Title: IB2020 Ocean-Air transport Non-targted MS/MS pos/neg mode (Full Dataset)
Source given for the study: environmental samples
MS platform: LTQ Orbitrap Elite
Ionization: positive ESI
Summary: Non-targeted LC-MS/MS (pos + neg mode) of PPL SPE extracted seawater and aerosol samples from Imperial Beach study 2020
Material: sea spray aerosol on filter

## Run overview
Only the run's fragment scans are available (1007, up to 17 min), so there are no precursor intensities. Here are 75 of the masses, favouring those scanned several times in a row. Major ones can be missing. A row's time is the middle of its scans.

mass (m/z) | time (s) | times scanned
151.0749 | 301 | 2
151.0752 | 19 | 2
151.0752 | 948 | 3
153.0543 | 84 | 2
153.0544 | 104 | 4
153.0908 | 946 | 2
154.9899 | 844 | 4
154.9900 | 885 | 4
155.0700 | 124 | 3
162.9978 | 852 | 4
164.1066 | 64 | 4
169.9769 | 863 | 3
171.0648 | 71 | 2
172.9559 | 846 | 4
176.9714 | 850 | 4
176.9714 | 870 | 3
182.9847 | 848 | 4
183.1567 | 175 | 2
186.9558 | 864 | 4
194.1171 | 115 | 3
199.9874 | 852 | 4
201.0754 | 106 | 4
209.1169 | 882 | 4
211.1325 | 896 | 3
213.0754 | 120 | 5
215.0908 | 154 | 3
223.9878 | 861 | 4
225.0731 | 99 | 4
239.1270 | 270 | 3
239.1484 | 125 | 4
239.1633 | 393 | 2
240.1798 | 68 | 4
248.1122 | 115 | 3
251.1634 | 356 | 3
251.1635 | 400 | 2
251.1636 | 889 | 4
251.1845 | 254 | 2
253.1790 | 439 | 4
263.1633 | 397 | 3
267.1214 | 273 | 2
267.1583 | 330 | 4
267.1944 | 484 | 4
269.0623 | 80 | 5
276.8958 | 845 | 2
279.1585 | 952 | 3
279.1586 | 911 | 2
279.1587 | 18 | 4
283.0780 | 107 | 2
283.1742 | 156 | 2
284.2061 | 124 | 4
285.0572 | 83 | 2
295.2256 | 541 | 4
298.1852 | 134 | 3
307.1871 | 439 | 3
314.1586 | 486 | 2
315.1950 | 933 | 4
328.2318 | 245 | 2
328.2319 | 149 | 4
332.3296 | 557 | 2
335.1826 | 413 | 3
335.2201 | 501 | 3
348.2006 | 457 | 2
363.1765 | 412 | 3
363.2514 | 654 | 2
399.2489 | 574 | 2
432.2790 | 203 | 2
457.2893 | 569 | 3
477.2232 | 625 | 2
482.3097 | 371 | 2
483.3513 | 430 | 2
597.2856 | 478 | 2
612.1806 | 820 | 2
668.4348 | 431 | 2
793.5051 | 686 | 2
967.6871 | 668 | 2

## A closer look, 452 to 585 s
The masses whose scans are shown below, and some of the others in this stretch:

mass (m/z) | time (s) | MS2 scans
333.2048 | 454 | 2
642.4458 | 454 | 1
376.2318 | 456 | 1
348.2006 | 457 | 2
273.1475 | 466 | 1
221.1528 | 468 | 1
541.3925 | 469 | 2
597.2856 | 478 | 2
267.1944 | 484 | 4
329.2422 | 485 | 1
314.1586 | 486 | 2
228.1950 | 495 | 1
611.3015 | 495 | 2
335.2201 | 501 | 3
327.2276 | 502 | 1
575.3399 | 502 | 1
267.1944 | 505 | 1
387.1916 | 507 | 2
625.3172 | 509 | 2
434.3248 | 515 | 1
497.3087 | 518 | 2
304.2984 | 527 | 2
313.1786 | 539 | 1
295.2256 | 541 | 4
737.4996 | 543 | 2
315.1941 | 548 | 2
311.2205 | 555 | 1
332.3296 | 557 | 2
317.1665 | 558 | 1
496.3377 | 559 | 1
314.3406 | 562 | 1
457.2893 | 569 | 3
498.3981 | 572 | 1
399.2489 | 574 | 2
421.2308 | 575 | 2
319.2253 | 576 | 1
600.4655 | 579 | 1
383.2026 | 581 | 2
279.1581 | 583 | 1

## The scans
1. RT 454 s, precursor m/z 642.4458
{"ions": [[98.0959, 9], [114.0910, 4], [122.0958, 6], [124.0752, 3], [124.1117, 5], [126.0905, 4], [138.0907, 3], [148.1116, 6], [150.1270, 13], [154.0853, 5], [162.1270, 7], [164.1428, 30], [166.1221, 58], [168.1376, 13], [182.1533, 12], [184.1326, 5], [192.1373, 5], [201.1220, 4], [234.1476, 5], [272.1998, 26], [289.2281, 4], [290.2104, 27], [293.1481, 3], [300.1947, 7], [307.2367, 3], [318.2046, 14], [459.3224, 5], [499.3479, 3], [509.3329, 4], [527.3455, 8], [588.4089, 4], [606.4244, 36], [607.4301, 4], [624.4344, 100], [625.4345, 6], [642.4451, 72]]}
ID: Ion C37H60N3O6+, likely [M+H]+ of C37H59N3O6; structure open.
Peak assignments: m/z 98.0959 C6H12N+ | m/z 114.0910 C6H12NO+ | m/z 122.0958 C8H12N+ | m/z 124.1117 C8H14N+ | m/z 148.1116 C10H14N+ | m/z 150.1270 C10H16N+ | m/z 154.0853 C8H12NO2+ | m/z 162.1270 C11H16N+ | m/z 164.1428 C11H18N+ | m/z 166.1221 C10H16NO+ | m/z 168.1376 C10H18NO+ | m/z 182.1533 C11H20NO+ | m/z 184.1326 C10H18NO2+ | m/z 192.1373 C12H18NO+ | m/z 201.1220 C9H17N2O3+ | m/z 234.1476 C14H20NO2+ | m/z 272.1998 C18H26NO+ | m/z 290.2104 C18H28NO2+ | m/z 300.1947 C19H26NO2+ | m/z 318.2046 C19H28NO3+ | m/z 527.3455 C31H47N2O5+ | m/z 606.4244 C37H56N3O4+ (2 H2O lost) | m/z 624.4344 C37H58N3O5+ (H2O lost) | m/z 642.4451 precursor

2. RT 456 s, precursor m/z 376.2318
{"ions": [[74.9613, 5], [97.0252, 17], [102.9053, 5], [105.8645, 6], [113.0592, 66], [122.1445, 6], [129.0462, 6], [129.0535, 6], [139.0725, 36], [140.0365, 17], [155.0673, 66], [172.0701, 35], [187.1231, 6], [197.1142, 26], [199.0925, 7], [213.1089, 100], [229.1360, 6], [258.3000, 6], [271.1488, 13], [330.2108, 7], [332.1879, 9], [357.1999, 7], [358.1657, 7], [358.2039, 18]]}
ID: Ion formula probably C18H34NO7+. This ion alone may not settle the call.

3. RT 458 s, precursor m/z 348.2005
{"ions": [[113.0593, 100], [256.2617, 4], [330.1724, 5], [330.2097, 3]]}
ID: Ion formula probably C16H30NO7+. This scan alone may not settle the call.
Peak assignments: m/z 113.0593 C6H9O2+

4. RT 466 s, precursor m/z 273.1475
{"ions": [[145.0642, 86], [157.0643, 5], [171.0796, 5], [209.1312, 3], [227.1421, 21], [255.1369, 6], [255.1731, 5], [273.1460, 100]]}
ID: Ion formula C17H21O3+; adduct and structure open. Likely class: Prenol lipids.
Peak assignments: m/z 145.0642 C10H9O+ | m/z 157.0643 C11H9O+ | m/z 171.0796 C12H11O+ | m/z 227.1421 C16H19O+ (CH2O2 lost) | m/z 255.1369 C17H19O2+ (H2O lost) | m/z 273.1460 precursor

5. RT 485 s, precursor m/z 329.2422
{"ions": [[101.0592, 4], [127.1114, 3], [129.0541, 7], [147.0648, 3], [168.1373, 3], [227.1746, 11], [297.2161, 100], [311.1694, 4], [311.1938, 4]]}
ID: Ion formula C17H33N2O4+; adduct and structure open.
Peak assignments: m/z 129.0541 C6H9O3+ | m/z 227.1746 C12H23N2O2+ | m/z 297.2161 C16H29N2O3+ (CH4O lost)

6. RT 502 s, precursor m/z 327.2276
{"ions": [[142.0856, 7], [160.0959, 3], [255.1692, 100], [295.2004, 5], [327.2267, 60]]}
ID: Ion C17H31N2O4+, likely [M+H]+ of C17H30N2O4; structure open.
Peak assignments: m/z 142.0856 C7H12NO2+ | m/z 255.1692 C13H23N2O3+ (C4H8O lost) | m/z 295.2004 C16H27N2O3+ (CH4O lost) | m/z 327.2267 precursor

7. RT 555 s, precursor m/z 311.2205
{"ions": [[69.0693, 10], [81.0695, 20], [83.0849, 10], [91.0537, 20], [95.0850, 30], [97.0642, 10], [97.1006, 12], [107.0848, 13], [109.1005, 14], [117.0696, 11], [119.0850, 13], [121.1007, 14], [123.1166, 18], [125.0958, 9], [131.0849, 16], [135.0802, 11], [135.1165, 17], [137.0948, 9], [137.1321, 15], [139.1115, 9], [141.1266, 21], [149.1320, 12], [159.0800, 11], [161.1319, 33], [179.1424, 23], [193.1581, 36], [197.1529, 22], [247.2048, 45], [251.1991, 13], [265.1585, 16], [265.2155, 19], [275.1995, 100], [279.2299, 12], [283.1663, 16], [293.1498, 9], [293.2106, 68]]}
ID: Ion formula C18H31O4+; adduct and structure open.
Peak assignments: m/z 69.0693 C5H9+ | m/z 81.0695 C6H9+ | m/z 83.0849 C6H11+ | m/z 91.0537 C7H7+ | m/z 95.0850 C7H11+ | m/z 97.0642 C6H9O+ | m/z 97.1006 C7H13+ | m/z 107.0848 C8H11+ | m/z 109.1005 C8H13+ | m/z 117.0696 C9H9+ | m/z 119.0850 C9H11+ | m/z 121.1007 C9H13+ | m/z 123.1166 C9H15+ | m/z 125.0958 C8H13O+ | m/z 131.0849 C10H11+ | m/z 135.0802 C9H11O+ | m/z 135.1165 C10H15+ | m/z 137.0948 C9H13O+ | m/z 137.1321 C10H17+ | m/z 139.1115 C9H15O+ | m/z 141.1266 C9H17O+ | m/z 149.1320 C11H17+ | m/z 159.0800 C11H11O+ | m/z 161.1319 C12H17+ | m/z 179.1424 C12H19O+ | m/z 193.1581 C13H21O+ | m/z 197.1529 C12H21O2+ | m/z 247.2048 C17H27O+ (CH2O2 + H2O lost) | m/z 251.1991 C16H27O2+ (C2H4O2 lost) | m/z 265.2155 C17H29O2+ (CH2O2 lost) | m/z 275.1995 C18H27O2+ (2 H2O lost) | m/z 293.2106 C18H29O3+ (H2O lost)

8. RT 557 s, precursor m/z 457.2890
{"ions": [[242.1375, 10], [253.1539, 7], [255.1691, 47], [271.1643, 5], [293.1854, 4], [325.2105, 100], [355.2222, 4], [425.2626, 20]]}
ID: Ion C23H41N2O7+, likely [M+H]+ of C23H40N2O7; structure open.
Peak assignments: m/z 242.1375 C12H20NO4+ | m/z 253.1539 C13H21N2O3+ | m/z 255.1691 C13H23N2O3+ | m/z 271.1643 C13H23N2O4+ | m/z 293.1854 C16H25N2O3+ | m/z 325.2105 C17H29N2O4+ | m/z 425.2626 C22H37N2O6+ (CH4O lost)

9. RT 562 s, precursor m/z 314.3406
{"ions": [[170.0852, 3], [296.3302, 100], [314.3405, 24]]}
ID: Ion C20H44NO+, likely [M+H]+ of C20H43NO; structure open.
Peak assignments: m/z 296.3302 C20H42N+ (H2O lost) | m/z 314.3405 precursor
Candidates for C20H43NO [M+H]+, with the chance of each: Paecilaminol, CCC(C)CC(C)CCCCCCCCCCC(O)C(C)N (46%) | 3-amino-2-methylnonadecan-4-ol, CCCCCCCCCCCCCCCC(O)C(N)C(C)C (3%) | 18-(dimethylamino)octadecan-7-ol, CCCCCCC(O)CCCCCCCCCCCN(C)C (3%) | something else (48%)

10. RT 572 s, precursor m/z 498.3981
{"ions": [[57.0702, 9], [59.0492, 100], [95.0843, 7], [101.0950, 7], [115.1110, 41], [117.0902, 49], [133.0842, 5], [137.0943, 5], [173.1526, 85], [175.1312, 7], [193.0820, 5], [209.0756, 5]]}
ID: Ion C25H56NO8+, likely [M+NH4]+ of C25H52O8; structure open. Likely class: Organooxygen compounds.
Peak assignments: m/z 57.0702 C4H9+ | m/z 59.0492 C3H7O+ | m/z 95.0843 C7H11+ | m/z 101.0950 C6H13O+ | m/z 115.1110 C7H15O+ | m/z 117.0902 C6H13O2+ | m/z 173.1526 C10H21O2+ | m/z 175.1312 C9H19O3+
Candidates for C25H52O8 [M+NH4]+, with the chance of each: CCCCOCC(C)OCC(C)OCC(C)OCC(C)OCC(C)OCC(C)OCC(C)O (36%) | CCCCOC(C)COC(C)COC(C)COC(C)COC(C)COC(C)COC(C)CO (7%) | CCC(C)OCC(C)OCC(C)OCC(C)OCC(C)OCC(C)OCC(C)OCC(C)O (5%) | CC(C)COC(C)COC(C)COC(C)COC(C)COC(C)COC(C)COC(C)CO (4%) | something else (48%)

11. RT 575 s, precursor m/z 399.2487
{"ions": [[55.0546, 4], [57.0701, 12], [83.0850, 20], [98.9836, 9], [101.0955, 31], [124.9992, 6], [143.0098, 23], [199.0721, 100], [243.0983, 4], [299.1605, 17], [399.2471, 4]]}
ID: C18H39O7P, seen as [M+H]+. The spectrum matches Tri(butoxyethyl)phosphate, CCCCOCCOP(=O)(OCCOCCCC)OCCOCCCC (MSI level 2). Regioisomers cannot be ruled out by MS2. Compound class: Organic phosphoric acids and derivatives.
Peak assignments: m/z 57.0701 C4H9+ | m/z 83.0850 C6H11+ | m/z 98.9836 H4O4P+ | m/z 101.0955 C6H13O+ | m/z 124.9992 C2H6O4P+ | m/z 143.0098 C2H8O5P+ | m/z 199.0721 C6H16O5P+ | m/z 243.0983 C8H20O6P+ | m/z 299.1605 C12H28O6P+ | m/z 399.2471 precursor

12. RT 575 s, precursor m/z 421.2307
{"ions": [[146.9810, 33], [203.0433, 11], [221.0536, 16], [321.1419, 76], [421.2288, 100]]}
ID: Comes out with scan 11, and the two masses fit one molecule, C18H39O7P, as [M+H]+ there and [M+Na]+ here. The ion is then C18H39NaO7P+.
Peak assignments: m/z 146.9810 C2H5NaO4P+ | m/z 203.0433 C6H13NaO4P+ | m/z 221.0536 C6H15NaO5P+ | m/z 321.1419 C12H27NaO6P+ | m/z 421.2288 precursor

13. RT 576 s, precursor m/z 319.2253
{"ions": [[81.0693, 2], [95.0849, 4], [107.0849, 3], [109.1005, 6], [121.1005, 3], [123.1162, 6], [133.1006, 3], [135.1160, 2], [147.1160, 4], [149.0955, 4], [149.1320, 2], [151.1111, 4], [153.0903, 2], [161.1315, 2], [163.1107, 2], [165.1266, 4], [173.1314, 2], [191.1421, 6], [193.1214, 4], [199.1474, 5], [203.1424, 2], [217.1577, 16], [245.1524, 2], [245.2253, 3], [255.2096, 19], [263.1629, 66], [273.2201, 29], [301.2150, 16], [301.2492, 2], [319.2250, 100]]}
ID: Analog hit: 7-hydroxy-1,4a-dimethyl-9-oxo-7-propan-2-yl-2,3,4,4b,5,6,10,10a-octahydrophenanthrene-1-carboxylic acid | CC(C)C1(O)C=C2C(=O)CC3C(C)(C(=O)O)CCCC3(C)C2CC1 | [M+H-H2O]+ | delta +2.0157 | +H2. Ion formula C20H31O3+. The scaffold is a hypothesis.
Peak assignments: m/z 81.0693 C6H9+ | m/z 95.0849 C7H11+ | m/z 107.0849 C8H11+ | m/z 109.1005 C8H13+ | m/z 121.1005 C9H13+ | m/z 123.1162 C9H15+ | m/z 133.1006 C10H13+ | m/z 135.1160 C10H15+ | m/z 147.1160 C11H15+ | m/z 149.0955 C10H13O+ | m/z 149.1320 C11H17+ | m/z 151.1111 C10H15O+ | m/z 161.1315 C12H17+ | m/z 163.1107 C11H15O+ | m/z 165.1266 C11H17O+ | m/z 173.1314 C13H17+ | m/z 191.1421 C13H19O+ | m/z 199.1474 C15H19+ | m/z 203.1424 C14H19O+ | m/z 217.1577 C15H21O+ | m/z 245.1524 C16H21O2+ (C4H10O lost) | m/z 245.2253 C18H29+ (C2H2O3 lost) | m/z 255.2096 C19H27+ (CH2O2 + H2O lost) | m/z 263.1629 C16H23O3+ (C4H8 lost) | m/z 273.2201 C19H29O+ (CH2O2 lost) | m/z 301.2150 C20H29O2+ (H2O lost) | m/z 319.2250 precursor

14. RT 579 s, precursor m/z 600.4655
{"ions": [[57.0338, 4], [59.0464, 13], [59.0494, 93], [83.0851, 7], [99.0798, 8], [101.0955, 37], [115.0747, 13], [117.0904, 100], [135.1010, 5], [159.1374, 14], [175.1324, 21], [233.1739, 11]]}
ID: Ion C30H66NO10+, likely [M+NH4]+ of C30H62O10; structure open. Likely class: Organooxygen compounds.
Peak assignments: m/z 57.0338 C3H5O+ | m/z 59.0494 C3H7O+ | m/z 83.0851 C6H11+ | m/z 99.0798 C6H11O+ | m/z 101.0955 C6H13O+ | m/z 115.0747 C6H11O2+ | m/z 117.0904 C6H13O2+ | m/z 135.1010 C6H15O3+ | m/z 159.1374 C9H19O2+ | m/z 175.1324 C9H19O3+ | m/z 233.1739 C12H25O4+

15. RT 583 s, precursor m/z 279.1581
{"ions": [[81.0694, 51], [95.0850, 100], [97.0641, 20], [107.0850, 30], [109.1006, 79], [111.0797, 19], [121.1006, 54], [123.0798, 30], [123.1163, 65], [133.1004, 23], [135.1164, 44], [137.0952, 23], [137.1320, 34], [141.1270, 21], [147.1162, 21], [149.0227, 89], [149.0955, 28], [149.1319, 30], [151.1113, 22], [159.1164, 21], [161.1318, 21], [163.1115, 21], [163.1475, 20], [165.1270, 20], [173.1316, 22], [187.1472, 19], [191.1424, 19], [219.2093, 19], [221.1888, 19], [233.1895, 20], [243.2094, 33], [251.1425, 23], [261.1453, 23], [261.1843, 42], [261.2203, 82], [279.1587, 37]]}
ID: Ion C16H23O4+, likely [M+H]+ of C16H22O4; structure open.
Peak assignments: m/z 81.0694 C6H9+ | m/z 95.0850 C7H11+ | m/z 97.0641 C6H9O+ | m/z 107.0850 C8H11+ | m/z 109.1006 C8H13+ | m/z 111.0797 C7H11O+ | m/z 121.1006 C9H13+ | m/z 123.0798 C8H11O+ | m/z 123.1163 C9H15+ | m/z 133.1004 C10H13+ | m/z 135.1164 C10H15+ | m/z 137.0952 C9H13O+ | m/z 137.1320 C10H17+ | m/z 141.1270 C9H17O+ | m/z 147.1162 C11H15+ | m/z 149.0227 C8H5O3+ | m/z 149.0955 C10H13O+ | m/z 149.1319 C11H17+ | m/z 151.1113 C10H15O+ | m/z 159.1164 C12H15+ | m/z 161.1318 C12H17+ | m/z 163.1115 C11H15O+ | m/z 163.1475 C12H19+ | m/z 165.1270 C11H17O+ | m/z 173.1316 C13H17+ | m/z 187.1472 C14H19+ (C2H4O4 lost) | m/z 191.1424 C13H19O+ (C3H4O3 lost) | m/z 279.1587 precursor

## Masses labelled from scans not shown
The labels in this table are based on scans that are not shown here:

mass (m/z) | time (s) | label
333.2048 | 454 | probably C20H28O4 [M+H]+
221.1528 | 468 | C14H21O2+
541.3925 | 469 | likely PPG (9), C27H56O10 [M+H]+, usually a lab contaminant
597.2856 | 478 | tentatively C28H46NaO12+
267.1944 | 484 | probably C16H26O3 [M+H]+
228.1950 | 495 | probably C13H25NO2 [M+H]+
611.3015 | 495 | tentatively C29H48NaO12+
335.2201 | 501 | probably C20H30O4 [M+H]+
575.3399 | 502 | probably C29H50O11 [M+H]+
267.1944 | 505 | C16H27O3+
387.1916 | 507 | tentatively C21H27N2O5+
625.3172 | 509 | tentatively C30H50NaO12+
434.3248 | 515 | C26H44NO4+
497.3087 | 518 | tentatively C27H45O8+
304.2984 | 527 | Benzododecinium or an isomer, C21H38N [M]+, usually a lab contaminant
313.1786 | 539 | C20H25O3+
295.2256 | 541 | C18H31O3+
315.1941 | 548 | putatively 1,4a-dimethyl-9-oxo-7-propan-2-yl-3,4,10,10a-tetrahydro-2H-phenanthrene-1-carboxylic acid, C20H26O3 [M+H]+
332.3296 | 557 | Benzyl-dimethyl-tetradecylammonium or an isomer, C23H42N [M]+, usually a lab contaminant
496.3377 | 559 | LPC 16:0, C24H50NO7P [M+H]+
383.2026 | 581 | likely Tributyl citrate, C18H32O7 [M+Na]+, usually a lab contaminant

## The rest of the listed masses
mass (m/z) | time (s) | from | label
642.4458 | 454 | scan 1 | probably C37H59N3O6 [M+H]+
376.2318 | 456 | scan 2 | tentatively C18H34NO7+
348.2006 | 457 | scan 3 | tentatively C16H30NO7+
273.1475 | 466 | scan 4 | C17H21O3+
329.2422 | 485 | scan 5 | C17H33N2O4+
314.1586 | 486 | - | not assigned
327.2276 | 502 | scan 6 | probably C17H30N2O4 [M+H]+
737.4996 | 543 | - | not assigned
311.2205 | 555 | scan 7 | C18H31O4+
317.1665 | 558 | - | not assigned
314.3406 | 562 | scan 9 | probably C20H43NO [M+H]+
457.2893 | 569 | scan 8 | probably C23H40N2O7 [M+H]+
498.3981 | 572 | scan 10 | probably C25H52O8 [M+NH4]+
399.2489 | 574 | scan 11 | putatively Tri(butoxyethyl)phosphate, C18H39O7P [M+H]+, usually a lab contaminant
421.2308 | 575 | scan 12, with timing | probably [M+Na]+ of the molecule that gives 399.2489 (putatively Tri(butoxyethyl)phosphate), usually a lab contaminant
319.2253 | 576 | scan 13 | C20H31O3+
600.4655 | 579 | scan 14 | probably C30H62O10 [M+NH4]+
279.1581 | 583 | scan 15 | probably C16H22O4 [M+H]+

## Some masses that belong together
- At 574 s, 2 masses probably come from one molecule, putatively Tri(butoxyethyl)phosphate (C18H39O7P), usually a lab contaminant: 399.2489 [M+H]+ and 421.2308 [M+Na]+.